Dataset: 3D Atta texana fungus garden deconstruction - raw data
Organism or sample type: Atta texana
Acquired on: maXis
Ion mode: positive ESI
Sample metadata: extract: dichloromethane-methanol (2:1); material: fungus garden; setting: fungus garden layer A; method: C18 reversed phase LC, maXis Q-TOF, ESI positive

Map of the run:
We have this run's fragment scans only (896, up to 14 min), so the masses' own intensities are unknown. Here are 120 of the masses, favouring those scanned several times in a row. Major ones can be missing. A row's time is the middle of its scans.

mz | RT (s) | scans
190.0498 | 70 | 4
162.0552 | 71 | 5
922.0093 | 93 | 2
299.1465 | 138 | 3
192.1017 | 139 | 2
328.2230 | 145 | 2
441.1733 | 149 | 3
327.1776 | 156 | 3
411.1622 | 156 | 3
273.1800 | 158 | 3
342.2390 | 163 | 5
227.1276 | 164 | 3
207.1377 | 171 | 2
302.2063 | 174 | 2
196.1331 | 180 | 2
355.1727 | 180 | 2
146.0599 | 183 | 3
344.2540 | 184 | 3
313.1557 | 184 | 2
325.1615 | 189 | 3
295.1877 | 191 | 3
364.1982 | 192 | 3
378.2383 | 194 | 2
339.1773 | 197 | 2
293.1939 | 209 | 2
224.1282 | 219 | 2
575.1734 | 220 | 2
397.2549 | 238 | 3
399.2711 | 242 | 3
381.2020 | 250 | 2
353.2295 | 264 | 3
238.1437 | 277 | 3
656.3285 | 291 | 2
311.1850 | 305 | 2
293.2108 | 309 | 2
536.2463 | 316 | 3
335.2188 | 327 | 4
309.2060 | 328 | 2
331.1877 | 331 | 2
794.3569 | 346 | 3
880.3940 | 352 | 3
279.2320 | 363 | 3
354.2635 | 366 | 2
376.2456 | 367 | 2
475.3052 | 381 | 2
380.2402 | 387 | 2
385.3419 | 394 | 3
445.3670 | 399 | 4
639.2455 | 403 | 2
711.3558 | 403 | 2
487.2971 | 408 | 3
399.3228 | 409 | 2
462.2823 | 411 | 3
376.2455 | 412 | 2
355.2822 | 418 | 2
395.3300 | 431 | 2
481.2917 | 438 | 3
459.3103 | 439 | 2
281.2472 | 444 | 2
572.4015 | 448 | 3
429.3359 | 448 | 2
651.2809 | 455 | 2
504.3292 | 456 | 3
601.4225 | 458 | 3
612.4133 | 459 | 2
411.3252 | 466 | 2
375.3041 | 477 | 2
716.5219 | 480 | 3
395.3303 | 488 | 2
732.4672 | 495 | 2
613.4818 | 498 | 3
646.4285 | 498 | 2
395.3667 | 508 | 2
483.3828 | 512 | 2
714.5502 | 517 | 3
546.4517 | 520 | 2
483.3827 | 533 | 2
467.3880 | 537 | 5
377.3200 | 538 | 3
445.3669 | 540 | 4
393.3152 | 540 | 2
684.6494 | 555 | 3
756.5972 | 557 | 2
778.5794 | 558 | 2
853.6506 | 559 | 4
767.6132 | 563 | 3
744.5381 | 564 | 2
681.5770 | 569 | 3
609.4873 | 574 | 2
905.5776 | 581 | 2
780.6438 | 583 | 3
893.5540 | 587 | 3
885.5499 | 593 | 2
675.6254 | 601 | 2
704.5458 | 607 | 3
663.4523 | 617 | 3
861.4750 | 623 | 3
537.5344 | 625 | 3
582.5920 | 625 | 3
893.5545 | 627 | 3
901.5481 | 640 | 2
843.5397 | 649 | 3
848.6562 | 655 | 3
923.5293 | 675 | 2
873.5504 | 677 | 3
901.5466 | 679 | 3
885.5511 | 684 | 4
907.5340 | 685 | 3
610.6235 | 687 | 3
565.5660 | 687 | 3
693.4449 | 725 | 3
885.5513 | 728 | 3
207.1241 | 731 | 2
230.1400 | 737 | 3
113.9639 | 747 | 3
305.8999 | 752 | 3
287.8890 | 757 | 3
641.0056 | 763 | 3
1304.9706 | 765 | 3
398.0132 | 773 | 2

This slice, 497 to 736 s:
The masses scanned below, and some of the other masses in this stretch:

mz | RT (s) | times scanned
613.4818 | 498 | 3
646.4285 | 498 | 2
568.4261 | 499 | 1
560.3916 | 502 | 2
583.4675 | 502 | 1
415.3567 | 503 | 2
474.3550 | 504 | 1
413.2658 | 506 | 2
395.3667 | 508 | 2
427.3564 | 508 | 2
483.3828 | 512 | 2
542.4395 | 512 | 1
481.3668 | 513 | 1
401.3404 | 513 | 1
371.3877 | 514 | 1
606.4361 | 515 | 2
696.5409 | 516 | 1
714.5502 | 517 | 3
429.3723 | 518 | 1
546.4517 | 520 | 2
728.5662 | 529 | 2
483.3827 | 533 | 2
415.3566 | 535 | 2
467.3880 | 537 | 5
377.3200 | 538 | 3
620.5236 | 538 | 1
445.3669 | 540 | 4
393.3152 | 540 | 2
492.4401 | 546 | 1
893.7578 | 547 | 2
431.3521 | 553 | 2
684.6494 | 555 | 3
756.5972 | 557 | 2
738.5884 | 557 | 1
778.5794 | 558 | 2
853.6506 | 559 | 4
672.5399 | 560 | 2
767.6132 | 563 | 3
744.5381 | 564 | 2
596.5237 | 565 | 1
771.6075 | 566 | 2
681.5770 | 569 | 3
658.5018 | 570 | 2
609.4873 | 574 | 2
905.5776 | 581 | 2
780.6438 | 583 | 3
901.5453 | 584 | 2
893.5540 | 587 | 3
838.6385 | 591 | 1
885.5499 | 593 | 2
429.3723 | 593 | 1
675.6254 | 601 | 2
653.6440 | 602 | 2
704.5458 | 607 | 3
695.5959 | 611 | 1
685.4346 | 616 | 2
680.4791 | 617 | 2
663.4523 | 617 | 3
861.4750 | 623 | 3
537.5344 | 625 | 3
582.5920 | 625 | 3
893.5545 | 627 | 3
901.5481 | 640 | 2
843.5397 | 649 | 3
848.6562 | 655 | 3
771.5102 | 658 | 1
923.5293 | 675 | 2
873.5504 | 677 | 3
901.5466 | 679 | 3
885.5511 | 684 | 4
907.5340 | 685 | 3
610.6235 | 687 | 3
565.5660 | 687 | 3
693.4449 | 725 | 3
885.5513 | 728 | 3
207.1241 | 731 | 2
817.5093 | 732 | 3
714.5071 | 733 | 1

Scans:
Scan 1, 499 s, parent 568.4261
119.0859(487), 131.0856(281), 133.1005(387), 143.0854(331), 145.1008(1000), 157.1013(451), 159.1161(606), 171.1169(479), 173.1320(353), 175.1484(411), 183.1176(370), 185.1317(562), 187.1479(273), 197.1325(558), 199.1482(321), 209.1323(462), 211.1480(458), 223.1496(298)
By mass alone: 173.1320 C13H17+, 171.1169 C13H15+, 159.1161 C12H15+, 157.1013 C12H13+, 145.1008 C11H13+, 143.0854 C11H11+, 133.1005 C10H13+, 131.0856 C10H11+, 119.0859 C9H11+. Formula candidates: C38H54N3O+, score 0.08.

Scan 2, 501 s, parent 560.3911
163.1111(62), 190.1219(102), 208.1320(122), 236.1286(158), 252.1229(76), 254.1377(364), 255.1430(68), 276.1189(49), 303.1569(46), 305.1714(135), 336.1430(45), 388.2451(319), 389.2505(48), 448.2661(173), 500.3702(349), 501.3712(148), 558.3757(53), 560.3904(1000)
Ion C31H55NNaO6+, likely [M+Na]+ of C31H55NO6; structure open. Estimated probability 0.83.
Peak formulas, by exact mass: m/z 560.3904 C31H55NNaO6+ precursor; m/z 500.3702 C29H51NNaO4+ loss of C2H4O2; m/z 448.2661 C23H39NNaO6+ loss of C8H16; m/z 388.2451 C21H35NNaO4+ loss of C10H20O2; m/z 336.1430 C15H23NNaO6+; m/z 305.1714 C16H26NaO4+; m/z 303.1569 C16H24NaO4+; m/z 276.1189 C13H19NNaO4+; m/z 254.1377 C13H20NO4+; m/z 252.1229 C13H18NO4+; m/z 236.1286 C13H18NO3+; m/z 208.1320 C12H18NO2+; m/z 190.1219 C12H16NO+; m/z 163.1111 C11H15O+

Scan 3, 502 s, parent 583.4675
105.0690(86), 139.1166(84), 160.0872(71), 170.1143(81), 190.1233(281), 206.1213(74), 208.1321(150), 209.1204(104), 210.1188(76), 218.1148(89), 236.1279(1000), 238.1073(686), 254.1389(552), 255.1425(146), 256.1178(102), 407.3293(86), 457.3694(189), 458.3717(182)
By mass alone: 105.0690 C8H9+.

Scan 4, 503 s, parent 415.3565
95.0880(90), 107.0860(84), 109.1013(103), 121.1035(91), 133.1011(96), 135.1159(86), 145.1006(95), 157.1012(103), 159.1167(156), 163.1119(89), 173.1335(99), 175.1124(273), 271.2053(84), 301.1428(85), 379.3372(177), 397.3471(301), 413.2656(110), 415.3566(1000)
Ion C28H47O2+, likely [M+H]+ of C28H46O2; structure open. Estimated probability 0.82.
Candidates for C28H46O2 [M+H]+, with the chance of each: CC(C)C(C)CCC(C)C1CCC2C3C(C=O)=C4CC(O)CCC4(C)C3CCC12C: 17%; 7-Ketocampesterol, CC(C)C(C)CCC(C)C1CCC2C3C(=O)C=C4CC(O)CCC4(C)C3CCC12C: 12%; CCC(CCCC1CCC2C3C(=O)C=C4CC(O)CCC4(C)C3CCC12C)C(C)C: 3%; none of these: 68%
Peak formulas, by exact mass: m/z 415.3566 C28H47O2+ precursor; m/z 397.3471 C28H45O+ loss of H2O; m/z 379.3372 C28H43+ loss of 2 H2O; m/z 271.2053 C19H27O+ loss of C9H20O; m/z 175.1124 C12H15O+; m/z 163.1119 C11H15O+; m/z 159.1167 C12H15+; m/z 157.1012 C12H13+; m/z 145.1006 C11H13+; m/z 135.1159 C10H15+; m/z 133.1011 C10H13+; m/z 109.1013 C8H13+; m/z 107.0860 C8H11+

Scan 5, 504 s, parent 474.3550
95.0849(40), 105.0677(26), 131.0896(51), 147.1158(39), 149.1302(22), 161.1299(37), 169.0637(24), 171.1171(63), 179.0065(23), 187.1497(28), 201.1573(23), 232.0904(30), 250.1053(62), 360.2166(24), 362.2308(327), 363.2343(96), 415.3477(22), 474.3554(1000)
By mass alone: 171.1171 C13H15+, 95.0849 C7H11+.

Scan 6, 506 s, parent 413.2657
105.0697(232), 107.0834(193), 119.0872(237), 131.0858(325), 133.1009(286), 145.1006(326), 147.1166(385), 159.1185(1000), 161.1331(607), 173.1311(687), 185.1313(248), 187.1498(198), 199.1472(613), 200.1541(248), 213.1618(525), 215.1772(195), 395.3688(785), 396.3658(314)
Ion C24H38NaO4+, likely [M+Na]+ of C24H38O4; structure open. Estimated probability 0.91.
Peak formulas, by exact mass: m/z 199.1472 C15H19+; m/z 161.1331 C12H17+; m/z 147.1166 C11H15+; m/z 145.1006 C11H13+; m/z 133.1009 C10H13+; m/z 131.0858 C10H11+; m/z 105.0697 C8H9+

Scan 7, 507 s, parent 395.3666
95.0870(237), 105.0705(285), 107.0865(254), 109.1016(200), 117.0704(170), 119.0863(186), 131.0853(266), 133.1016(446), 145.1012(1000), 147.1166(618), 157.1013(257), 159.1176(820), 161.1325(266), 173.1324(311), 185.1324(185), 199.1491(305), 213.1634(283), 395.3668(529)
Tentative composition C29H47+. Estimated probability 0.88. Likely class: Steroids and steroid derivatives.
Candidates, with the chance of each: Ikshusterol, CCC(CCC(C)C1CCC2C3C(O)C=C4CC(O)CCC4(C)C3CCC12C)C(C)C as [M+H-2H2O]+: 19%; Stigmast-4-ene-3,6-diol, CCC(CCC(C)C1CCC2C3CC(O)C4=CC(O)CCC4(C)C3CCC12C)C(C)C as [M+H-2H2O]+: 4%; CCC(CCC(C)C1CCC2C3C=CC4=CC=CCC4(C)C3CCC12C)C(C)C as [M+H]+: 4%; none of these: 73%
Peak formulas, by exact mass: m/z 395.3668 C29H47+ precursor; m/z 213.1634 C16H21+ loss of C13H26; m/z 185.1324 C14H17+; m/z 173.1324 C13H17+; m/z 161.1325 C12H17+; m/z 159.1176 C12H15+; m/z 157.1013 C12H13+; m/z 147.1166 C11H15+; m/z 145.1012 C11H13+; m/z 133.1016 C10H13+; m/z 131.0853 C10H11+; m/z 119.0863 C9H11+; m/z 117.0704 C9H9+; m/z 109.1016 C8H13+; m/z 105.0705 C8H9+

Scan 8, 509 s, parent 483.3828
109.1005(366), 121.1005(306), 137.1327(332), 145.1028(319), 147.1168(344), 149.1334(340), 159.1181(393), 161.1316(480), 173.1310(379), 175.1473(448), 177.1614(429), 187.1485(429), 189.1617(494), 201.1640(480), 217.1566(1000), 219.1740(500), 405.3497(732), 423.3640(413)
Ion C32H51O3+, likely [M+H]+ of C32H50O3; structure open. Estimated probability 0.96.
Peak formulas, by exact mass: m/z 423.3640 C30H47O+ loss of C2H4O2; m/z 405.3497 C30H45+ loss of C2H6O3; m/z 219.1740 C15H23O+; m/z 201.1640 C15H21+; m/z 187.1485 C14H19+; m/z 175.1473 C13H19+; m/z 161.1316 C12H17+; m/z 147.1168 C11H15+; m/z 137.1327 C10H17+; m/z 121.1005 C9H13+; m/z 109.1005 C8H13+

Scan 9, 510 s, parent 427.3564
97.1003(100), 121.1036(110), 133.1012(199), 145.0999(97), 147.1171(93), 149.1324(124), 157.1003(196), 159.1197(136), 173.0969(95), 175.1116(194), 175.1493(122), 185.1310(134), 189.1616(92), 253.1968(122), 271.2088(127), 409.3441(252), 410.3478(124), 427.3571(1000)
Ion formula C29H47O2+; adduct and structure open. This scan alone may not settle the call.

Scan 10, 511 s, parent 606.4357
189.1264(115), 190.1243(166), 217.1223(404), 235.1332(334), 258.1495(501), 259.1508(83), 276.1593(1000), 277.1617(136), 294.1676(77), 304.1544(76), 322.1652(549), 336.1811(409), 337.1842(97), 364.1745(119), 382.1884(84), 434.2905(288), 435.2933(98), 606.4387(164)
Tentative composition C35H60NO7+. This scan alone may not settle the call. Estimated probability 0.73.
Peak formulas, by exact mass: m/z 606.4387 C35H60NO7+ precursor; m/z 434.2905 C25H40NO5+ loss of C10H20O2; m/z 364.1745 C19H26NO6+; m/z 336.1811 C18H26NO5+; m/z 322.1652 C17H24NO5+; m/z 304.1544 C17H22NO4+; m/z 276.1593 C16H22NO3+; m/z 258.1495 C16H20NO2+; m/z 235.1332 C14H19O3+; m/z 217.1223 C14H17O2+; m/z 189.1264 C13H17O+

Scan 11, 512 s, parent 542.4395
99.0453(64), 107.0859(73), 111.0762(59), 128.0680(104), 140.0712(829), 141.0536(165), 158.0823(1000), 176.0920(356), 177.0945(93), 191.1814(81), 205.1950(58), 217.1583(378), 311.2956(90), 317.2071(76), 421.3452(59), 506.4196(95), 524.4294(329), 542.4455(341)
Mass differences fit H2O to 524.4294. By mass alone: 140.0712 C7H10NO2+, 107.0859 C8H11+.

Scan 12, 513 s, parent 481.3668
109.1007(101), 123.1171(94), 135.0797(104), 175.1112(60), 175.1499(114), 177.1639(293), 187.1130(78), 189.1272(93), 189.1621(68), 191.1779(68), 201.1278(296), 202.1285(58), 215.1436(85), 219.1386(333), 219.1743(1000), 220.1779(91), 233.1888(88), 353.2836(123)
Ion C32H49O3+, likely [M+H]+ of C32H48O3; structure open. Estimated probability 0.78.
Peak formulas, by exact mass: m/z 353.2836 C25H37O+ loss of C7H12O2; m/z 233.1888 C16H25O+; m/z 219.1743 C15H23O+; m/z 219.1386 C14H19O2+; m/z 215.1436 C15H19O+; m/z 201.1278 C14H17O+; m/z 189.1272 C13H17O+; m/z 177.1639 C13H21+; m/z 175.1112 C12H15O+; m/z 135.0797 C9H11O+; m/z 123.1171 C9H15+; m/z 109.1007 C8H13+

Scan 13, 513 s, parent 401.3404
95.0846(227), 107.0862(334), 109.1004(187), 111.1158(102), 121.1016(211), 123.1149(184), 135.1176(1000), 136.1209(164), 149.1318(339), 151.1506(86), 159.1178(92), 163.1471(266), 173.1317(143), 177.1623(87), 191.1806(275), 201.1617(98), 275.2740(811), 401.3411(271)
By mass alone: 173.1317 C13H17+, 149.1318 C11H17+, 121.1016 C9H13+, 109.1004 C8H13+, 107.0862 C8H11+.

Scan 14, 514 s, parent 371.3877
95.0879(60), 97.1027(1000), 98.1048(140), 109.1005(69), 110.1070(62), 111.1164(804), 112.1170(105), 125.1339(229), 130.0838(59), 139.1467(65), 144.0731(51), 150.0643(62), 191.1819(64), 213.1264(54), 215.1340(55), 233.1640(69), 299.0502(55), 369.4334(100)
Tentative composition C24H51O2+. This scan alone may not settle the call. Some main peaks are unassigned, so the spectrum may be mixed.

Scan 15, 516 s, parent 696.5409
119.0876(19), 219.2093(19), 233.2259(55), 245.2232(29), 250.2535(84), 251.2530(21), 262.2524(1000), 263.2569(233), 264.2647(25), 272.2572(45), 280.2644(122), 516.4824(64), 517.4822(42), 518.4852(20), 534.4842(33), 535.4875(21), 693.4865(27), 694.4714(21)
Ion C40H74NO8+, likely [M+H]+ of C40H73NO8; structure open. Estimated probability 0.98. Likely class: Sphingolipids.
Peak formulas, by exact mass: m/z 517.4822 C31H65O5+ loss of C9H9NO3; m/z 280.2644 C18H34NO+; m/z 272.2572 C16H34NO2+; m/z 262.2524 C18H32N+; m/z 250.2535 C17H32N+; m/z 233.2259 C17H29+

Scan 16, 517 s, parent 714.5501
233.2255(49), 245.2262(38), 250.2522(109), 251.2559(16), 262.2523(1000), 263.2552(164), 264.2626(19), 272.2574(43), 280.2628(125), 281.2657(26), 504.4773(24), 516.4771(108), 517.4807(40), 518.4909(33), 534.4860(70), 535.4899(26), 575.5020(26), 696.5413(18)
A weak lead: HexCer 34:2;O3, C40H75NO9, [M+H]+. Estimated probability 0.53.
Peak formulas, by exact mass: m/z 534.4860 C34H64NO3+ loss of C6H12O6; m/z 516.4771 C34H62NO2+ loss of C6H14O7; m/z 280.2628 C18H34NO+; m/z 272.2574 C16H34NO2+; m/z 262.2523 C18H32N+; m/z 250.2522 C17H32N+; m/z 233.2255 C17H29+

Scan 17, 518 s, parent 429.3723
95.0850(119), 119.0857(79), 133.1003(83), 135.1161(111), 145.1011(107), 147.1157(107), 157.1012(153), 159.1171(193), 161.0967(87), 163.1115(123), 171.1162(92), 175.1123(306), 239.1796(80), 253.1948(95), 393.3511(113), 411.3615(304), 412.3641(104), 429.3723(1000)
[M+H]+ of C29H48O2; a weak lead is CCC(CCC(C)C1CCC2C3C(=O)C=C4CC(O)CCC4(C)C3CCC12C)C(C)C or something close to it. Estimated probability 0.50.
Candidates for C29H48O2 [M+H]+, with the chance of each: CCC(CCC(C)C1CCC2C3C(=O)C=C4CC(O)CCC4(C)C3CCC12C)C(C)C: 24%; 6alpha-hydroxystigmast-4-en-3-one, CCC(CCC(C)C1CCC2C3CC(O)C4=CC(=O)CCC4(C)C3CCC12C)C(C)C: 10%; CCC(CCC(C)C1CCC2C3C(C=O)=C4CC(O)CCC4(C)C3CCC12C)C(C)C: 5%; none of these: 61%
Peak formulas, by exact mass: m/z 429.3723 C29H49O2+ precursor; m/z 411.3615 C29H47O+ loss of H2O; m/z 393.3511 C29H45+ loss of 2 H2O; m/z 175.1123 C12H15O+; m/z 171.1162 C13H15+; m/z 163.1115 C11H15O+; m/z 161.0967 C11H13O+; m/z 159.1171 C12H15+; m/z 157.1012 C12H13+; m/z 145.1011 C11H13+; m/z 135.1161 C10H15+; m/z 133.1003 C10H13+; m/z 119.0857 C9H11+; m/z 95.0850 C7H11+

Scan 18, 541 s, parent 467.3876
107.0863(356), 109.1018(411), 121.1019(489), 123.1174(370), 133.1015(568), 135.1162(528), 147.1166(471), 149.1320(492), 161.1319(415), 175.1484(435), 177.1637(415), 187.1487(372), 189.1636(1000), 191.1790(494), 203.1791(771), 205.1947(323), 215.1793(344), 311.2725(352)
Ion formula C32H51O2+; adduct and structure open. Estimated probability 1.00.
Peak formulas, by exact mass: m/z 311.2725 C23H35+ loss of C9H16O2; m/z 215.1793 C16H23+; m/z 205.1947 C15H25+; m/z 203.1791 C15H23+; m/z 191.1790 C14H23+; m/z 189.1636 C14H21+; m/z 187.1487 C14H19+; m/z 177.1637 C13H21+; m/z 175.1484 C13H19+; m/z 161.1319 C12H17+; m/z 149.1320 C11H17+; m/z 147.1166 C11H15+; m/z 135.1162 C10H15+; m/z 133.1015 C10H13+; m/z 123.1174 C9H15+; m/z 121.1019 C9H13+; m/z 109.1018 C8H13+; m/z 107.0863 C8H11+

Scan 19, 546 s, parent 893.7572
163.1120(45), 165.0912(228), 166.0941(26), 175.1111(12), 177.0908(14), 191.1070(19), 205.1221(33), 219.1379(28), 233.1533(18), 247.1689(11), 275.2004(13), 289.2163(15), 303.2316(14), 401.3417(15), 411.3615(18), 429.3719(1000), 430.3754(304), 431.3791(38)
Ion formula C58H101O6+; adduct and structure open. Estimated probability 0.97.
Peak formulas, by exact mass: m/z 429.3719 C29H49O2+; m/z 165.0912 C10H13O2+; m/z 163.1120 C11H15O+

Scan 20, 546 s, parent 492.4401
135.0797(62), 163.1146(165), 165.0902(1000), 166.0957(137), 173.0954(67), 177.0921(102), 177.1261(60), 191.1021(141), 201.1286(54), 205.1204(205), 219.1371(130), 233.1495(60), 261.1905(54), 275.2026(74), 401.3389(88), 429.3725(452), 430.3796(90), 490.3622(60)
Ion formula C31H58NO3+; adduct and structure open. Estimated probability 0.90.
Candidates for C31H54O3 [M+NH4]+, with the chance of each: CCOCc1c(O)c(C)c(C)c2c1CCC(C)(CCCC(C)CCCC(C)CCCC(C)C)O2: 10%; COCOc1c(C)c(C)c2c(c1C)CCC(C)(CCCC(C)CCCC(C)CCCC(C)C)O2: 4%; none of these: 86%
Peak formulas, by exact mass: m/z 429.3725 C29H49O2+; m/z 219.1371 C14H19O2+; m/z 173.0954 C12H13O+; m/z 165.0902 C10H13O2+; m/z 135.0797 C9H11O+

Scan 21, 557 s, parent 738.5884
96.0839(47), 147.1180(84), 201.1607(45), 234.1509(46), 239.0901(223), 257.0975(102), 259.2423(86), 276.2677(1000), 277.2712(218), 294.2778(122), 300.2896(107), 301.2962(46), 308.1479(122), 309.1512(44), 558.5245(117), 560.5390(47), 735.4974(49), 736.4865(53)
Ion C43H80NO8+, likely [M+H]+ of C43H79NO8; structure open. Estimated probability 0.90. Likely class: Sphingolipids.
Peak formulas, by exact mass: m/z 560.5390 C37H70NO2+ loss of C6H10O6; m/z 558.5245 C37H68NO2+ loss of C6H12O6; m/z 308.1479 C16H22NO5+; m/z 300.2896 C18H38NO2+; m/z 294.2778 C19H36NO+; m/z 276.2677 C19H34N+; m/z 259.2423 C19H31+; m/z 239.0901 C12H15O5+

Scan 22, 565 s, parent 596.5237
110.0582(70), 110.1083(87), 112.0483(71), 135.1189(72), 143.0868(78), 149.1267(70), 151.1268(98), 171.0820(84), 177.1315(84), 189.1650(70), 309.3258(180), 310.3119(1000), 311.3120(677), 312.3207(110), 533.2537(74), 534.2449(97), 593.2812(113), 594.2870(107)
Tentative composition C36H70NO5+. Some main peaks are unassigned, so the spectrum may be mixed.

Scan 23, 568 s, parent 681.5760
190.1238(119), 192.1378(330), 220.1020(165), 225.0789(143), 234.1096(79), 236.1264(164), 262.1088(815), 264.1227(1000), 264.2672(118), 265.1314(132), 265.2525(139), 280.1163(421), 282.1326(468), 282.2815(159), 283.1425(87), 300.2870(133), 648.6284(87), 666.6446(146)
Unassigned.

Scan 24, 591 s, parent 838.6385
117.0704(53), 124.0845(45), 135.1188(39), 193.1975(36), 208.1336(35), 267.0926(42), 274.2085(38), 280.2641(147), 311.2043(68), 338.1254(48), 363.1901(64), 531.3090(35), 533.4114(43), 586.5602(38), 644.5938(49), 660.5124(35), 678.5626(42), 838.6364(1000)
Ion formula C46H89NNaO10+; adduct and structure open. This ion alone may not settle the call.

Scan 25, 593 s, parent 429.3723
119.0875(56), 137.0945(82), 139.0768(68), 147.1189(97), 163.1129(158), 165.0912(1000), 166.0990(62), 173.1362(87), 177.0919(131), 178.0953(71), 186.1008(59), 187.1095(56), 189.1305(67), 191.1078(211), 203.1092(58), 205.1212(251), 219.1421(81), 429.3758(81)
Ion formula C29H49O2+; adduct and structure open. Estimated probability 0.98.
Peak formulas, by exact mass: m/z 429.3758 C29H49O2+ precursor; m/z 205.1212 C13H17O2+; m/z 165.0912 C10H13O2+

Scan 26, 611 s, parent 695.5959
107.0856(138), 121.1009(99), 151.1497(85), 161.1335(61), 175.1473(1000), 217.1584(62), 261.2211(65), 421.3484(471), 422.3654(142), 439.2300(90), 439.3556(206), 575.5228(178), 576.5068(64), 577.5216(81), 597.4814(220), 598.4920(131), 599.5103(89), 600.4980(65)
Ion formula C46H79O4+; adduct and structure open. Estimated probability 0.91.
Peak formulas, by exact mass: m/z 598.4920 C39H66O4+•; m/z 439.3556 C30H47O2+; m/z 261.2211 C18H29O+; m/z 217.1584 C15H21O+; m/z 175.1473 C13H19+; m/z 121.1009 C9H13+; m/z 107.0856 C8H11+

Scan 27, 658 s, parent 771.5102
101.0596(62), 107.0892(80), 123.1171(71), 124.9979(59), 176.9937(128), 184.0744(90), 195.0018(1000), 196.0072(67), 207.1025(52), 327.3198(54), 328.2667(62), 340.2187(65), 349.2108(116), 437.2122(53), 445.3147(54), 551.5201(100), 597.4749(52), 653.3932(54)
By mass alone: 123.1171 C9H15+, 101.0596 C5H9O2+.

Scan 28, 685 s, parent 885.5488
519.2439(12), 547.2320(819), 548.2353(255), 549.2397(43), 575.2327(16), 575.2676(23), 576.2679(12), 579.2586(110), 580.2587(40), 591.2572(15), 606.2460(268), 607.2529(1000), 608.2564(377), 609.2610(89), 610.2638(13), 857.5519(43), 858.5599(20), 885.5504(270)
Ion C55H73N4O6+, likely [M+H]+ of C55H72N4O6; structure open. Estimated probability 0.90.
Peak formulas, by exact mass: m/z 885.5504 C55H73N4O6+ precursor; m/z 607.2529 C35H35N4O6+; m/z 606.2460 C35H34N4O6+•; m/z 579.2586 C34H35N4O5+; m/z 547.2320 C33H31N4O4+

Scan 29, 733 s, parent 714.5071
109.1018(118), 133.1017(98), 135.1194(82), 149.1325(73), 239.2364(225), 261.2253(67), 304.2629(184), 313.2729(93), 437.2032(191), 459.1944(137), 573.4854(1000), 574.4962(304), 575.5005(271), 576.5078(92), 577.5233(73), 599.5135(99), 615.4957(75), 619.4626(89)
Lipid: PE 34:3 (C39H72NO8P, [M+H]+).
Peak formulas, by exact mass: m/z 615.4957 C39H67O5+; m/z 599.5135 C36H72O4P+ loss of C3HNO4; m/z 575.5005 C37H67O4+ loss of C2H6NO4P; m/z 574.4962 C33H69NO4P+ loss of C6H4O4; m/z 573.4854 C37H65O4+ loss of C2H8NO4P; m/z 313.2729 C19H37O3+; m/z 304.2629 C20H34NO+; m/z 239.2364 C16H31O+; m/z 149.1325 C11H17+; m/z 133.1017 C10H13+; m/z 109.1018 C8H13+

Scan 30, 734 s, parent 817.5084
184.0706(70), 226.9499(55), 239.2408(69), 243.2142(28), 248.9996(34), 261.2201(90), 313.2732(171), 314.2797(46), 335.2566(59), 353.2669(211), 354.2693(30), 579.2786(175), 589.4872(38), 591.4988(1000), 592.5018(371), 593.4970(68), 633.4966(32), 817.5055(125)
Tentative composition C46H73O12+. This ion alone may not settle the call. Estimated probability 0.64.
Peak formulas, by exact mass: m/z 817.5055 C46H73O12+ precursor; m/z 591.4988 C37H67O5+; m/z 579.2786 C30H43O11+; m/z 353.2669 C21H37O4+; m/z 335.2566 C21H35O3+; m/z 313.2732 C19H37O3+; m/z 261.2201 C18H29O+

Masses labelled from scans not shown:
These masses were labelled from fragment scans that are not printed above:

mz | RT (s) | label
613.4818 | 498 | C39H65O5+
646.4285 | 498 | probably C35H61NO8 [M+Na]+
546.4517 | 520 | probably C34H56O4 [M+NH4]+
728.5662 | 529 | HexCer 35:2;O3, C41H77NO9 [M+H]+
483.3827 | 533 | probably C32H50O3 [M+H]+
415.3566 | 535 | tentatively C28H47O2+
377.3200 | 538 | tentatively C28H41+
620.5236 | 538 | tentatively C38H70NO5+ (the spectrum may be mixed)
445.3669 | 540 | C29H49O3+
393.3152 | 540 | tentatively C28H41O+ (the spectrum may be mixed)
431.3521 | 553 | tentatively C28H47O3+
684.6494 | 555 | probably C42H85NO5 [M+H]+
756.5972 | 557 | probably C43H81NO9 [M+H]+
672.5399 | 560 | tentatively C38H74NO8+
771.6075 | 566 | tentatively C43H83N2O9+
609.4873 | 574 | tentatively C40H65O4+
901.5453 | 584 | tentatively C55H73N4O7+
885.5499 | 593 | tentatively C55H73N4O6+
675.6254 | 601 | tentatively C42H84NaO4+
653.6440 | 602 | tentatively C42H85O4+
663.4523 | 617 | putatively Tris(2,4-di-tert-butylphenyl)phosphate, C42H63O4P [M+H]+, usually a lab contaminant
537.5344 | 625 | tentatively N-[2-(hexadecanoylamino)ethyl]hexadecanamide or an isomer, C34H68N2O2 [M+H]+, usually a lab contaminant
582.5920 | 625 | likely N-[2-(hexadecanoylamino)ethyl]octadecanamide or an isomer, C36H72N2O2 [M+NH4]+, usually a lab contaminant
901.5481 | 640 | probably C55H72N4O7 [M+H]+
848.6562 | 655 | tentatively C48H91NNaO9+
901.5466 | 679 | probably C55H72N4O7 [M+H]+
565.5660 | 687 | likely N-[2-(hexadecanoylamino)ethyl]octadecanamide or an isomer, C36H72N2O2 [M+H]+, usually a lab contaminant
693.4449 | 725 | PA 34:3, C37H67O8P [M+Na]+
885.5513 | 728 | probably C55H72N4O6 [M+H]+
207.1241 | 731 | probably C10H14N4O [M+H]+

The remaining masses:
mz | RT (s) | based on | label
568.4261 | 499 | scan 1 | unknown
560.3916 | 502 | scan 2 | probably C31H55NO6 [M+Na]+
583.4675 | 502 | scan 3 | unknown
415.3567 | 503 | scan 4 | probably C28H46O2 [M+H]+
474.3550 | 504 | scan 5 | unknown
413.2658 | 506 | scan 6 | probably C24H38O4 [M+Na]+
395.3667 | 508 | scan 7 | tentatively C29H47+
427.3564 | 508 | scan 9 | probably C29H47O2+
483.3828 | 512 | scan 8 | probably C32H50O3 [M+H]+
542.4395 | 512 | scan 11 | unknown
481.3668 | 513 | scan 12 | probably C32H48O3 [M+H]+
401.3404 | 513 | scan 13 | unknown
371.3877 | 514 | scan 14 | tentatively C24H51O2+ (the spectrum may be mixed)
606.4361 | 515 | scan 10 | tentatively C35H60NO7+
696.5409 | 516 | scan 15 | probably C40H73NO8 [M+H]+
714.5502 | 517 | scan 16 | tentatively HexCer 34:2;O3, C40H75NO9 [M+H]+
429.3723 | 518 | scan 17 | tentatively CCC(CCC(C)C1CCC2C3C(=O)C=C4CC(O)CCC4(C)C3CCC12C)C(C)C or an isomer, C29H48O2 [M+H]+
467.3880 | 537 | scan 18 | C32H51O2+
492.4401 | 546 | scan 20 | C31H58NO3+
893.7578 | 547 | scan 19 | C58H101O6+
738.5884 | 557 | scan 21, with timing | probably [M+H-H2O]+ of the molecule that gives 756.5972 (C43H81NO9)
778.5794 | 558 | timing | probably [M+Na]+ of the molecule that gives 756.5972 (C43H81NO9)
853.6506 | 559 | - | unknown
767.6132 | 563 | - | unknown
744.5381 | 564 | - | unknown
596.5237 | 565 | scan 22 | tentatively C36H70NO5+ (the spectrum may be mixed)
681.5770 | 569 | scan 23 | unknown
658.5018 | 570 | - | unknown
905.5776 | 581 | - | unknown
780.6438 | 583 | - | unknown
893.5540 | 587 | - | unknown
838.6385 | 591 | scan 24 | probably C46H89NNaO10+
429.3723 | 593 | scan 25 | C29H49O2+
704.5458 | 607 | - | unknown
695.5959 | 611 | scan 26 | C46H79O4+
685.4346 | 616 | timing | probably [M+Na]+ of the molecule that gives 663.4523 (putatively Tris(2,4-di-tert-butylphenyl)phosphate), usually a lab contaminant
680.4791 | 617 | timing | probably [M+NH4]+ of the molecule that gives 663.4523 (putatively Tris(2,4-di-tert-butylphenyl)phosphate), usually a lab contaminant
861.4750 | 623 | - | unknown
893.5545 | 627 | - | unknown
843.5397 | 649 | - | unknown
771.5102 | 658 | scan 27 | unknown
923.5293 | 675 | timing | probably [M+Na]+ of the molecule that gives 901.5466 (C55H72N4O7)
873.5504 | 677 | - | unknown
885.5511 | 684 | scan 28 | probably C55H72N4O6 [M+H]+
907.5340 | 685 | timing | probably [M+Na]+ of the molecule that gives 885.5511 (C55H72N4O6)
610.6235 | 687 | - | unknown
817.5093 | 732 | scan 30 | tentatively C46H73O12+
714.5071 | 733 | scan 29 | PE 34:3, C39H72NO8P [M+H]+

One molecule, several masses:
- At 557 s, 3 masses probably come from one molecule, C43H81NO9: 756.5972 [M+H]+, 778.5794 [M+Na]+ and 738.5884 [M+H-H2O]+.
- At 617 s, 3 masses probably come from one molecule, putatively Tris(2,4-di-tert-butylphenyl)phosphate (C42H63O4P), usually a lab contaminant: 663.4523 [M+H]+, 685.4346 [M+Na]+ and 680.4791 [M+NH4]+.
- At 679 s, 2 masses probably come from one molecule, C55H72N4O7: 901.5466 [M+H]+ and 923.5293 [M+Na]+.
- At 684 s, 2 masses probably come from one molecule, C55H72N4O6: 885.5511 [M+H]+ and 907.5340 [M+Na]+.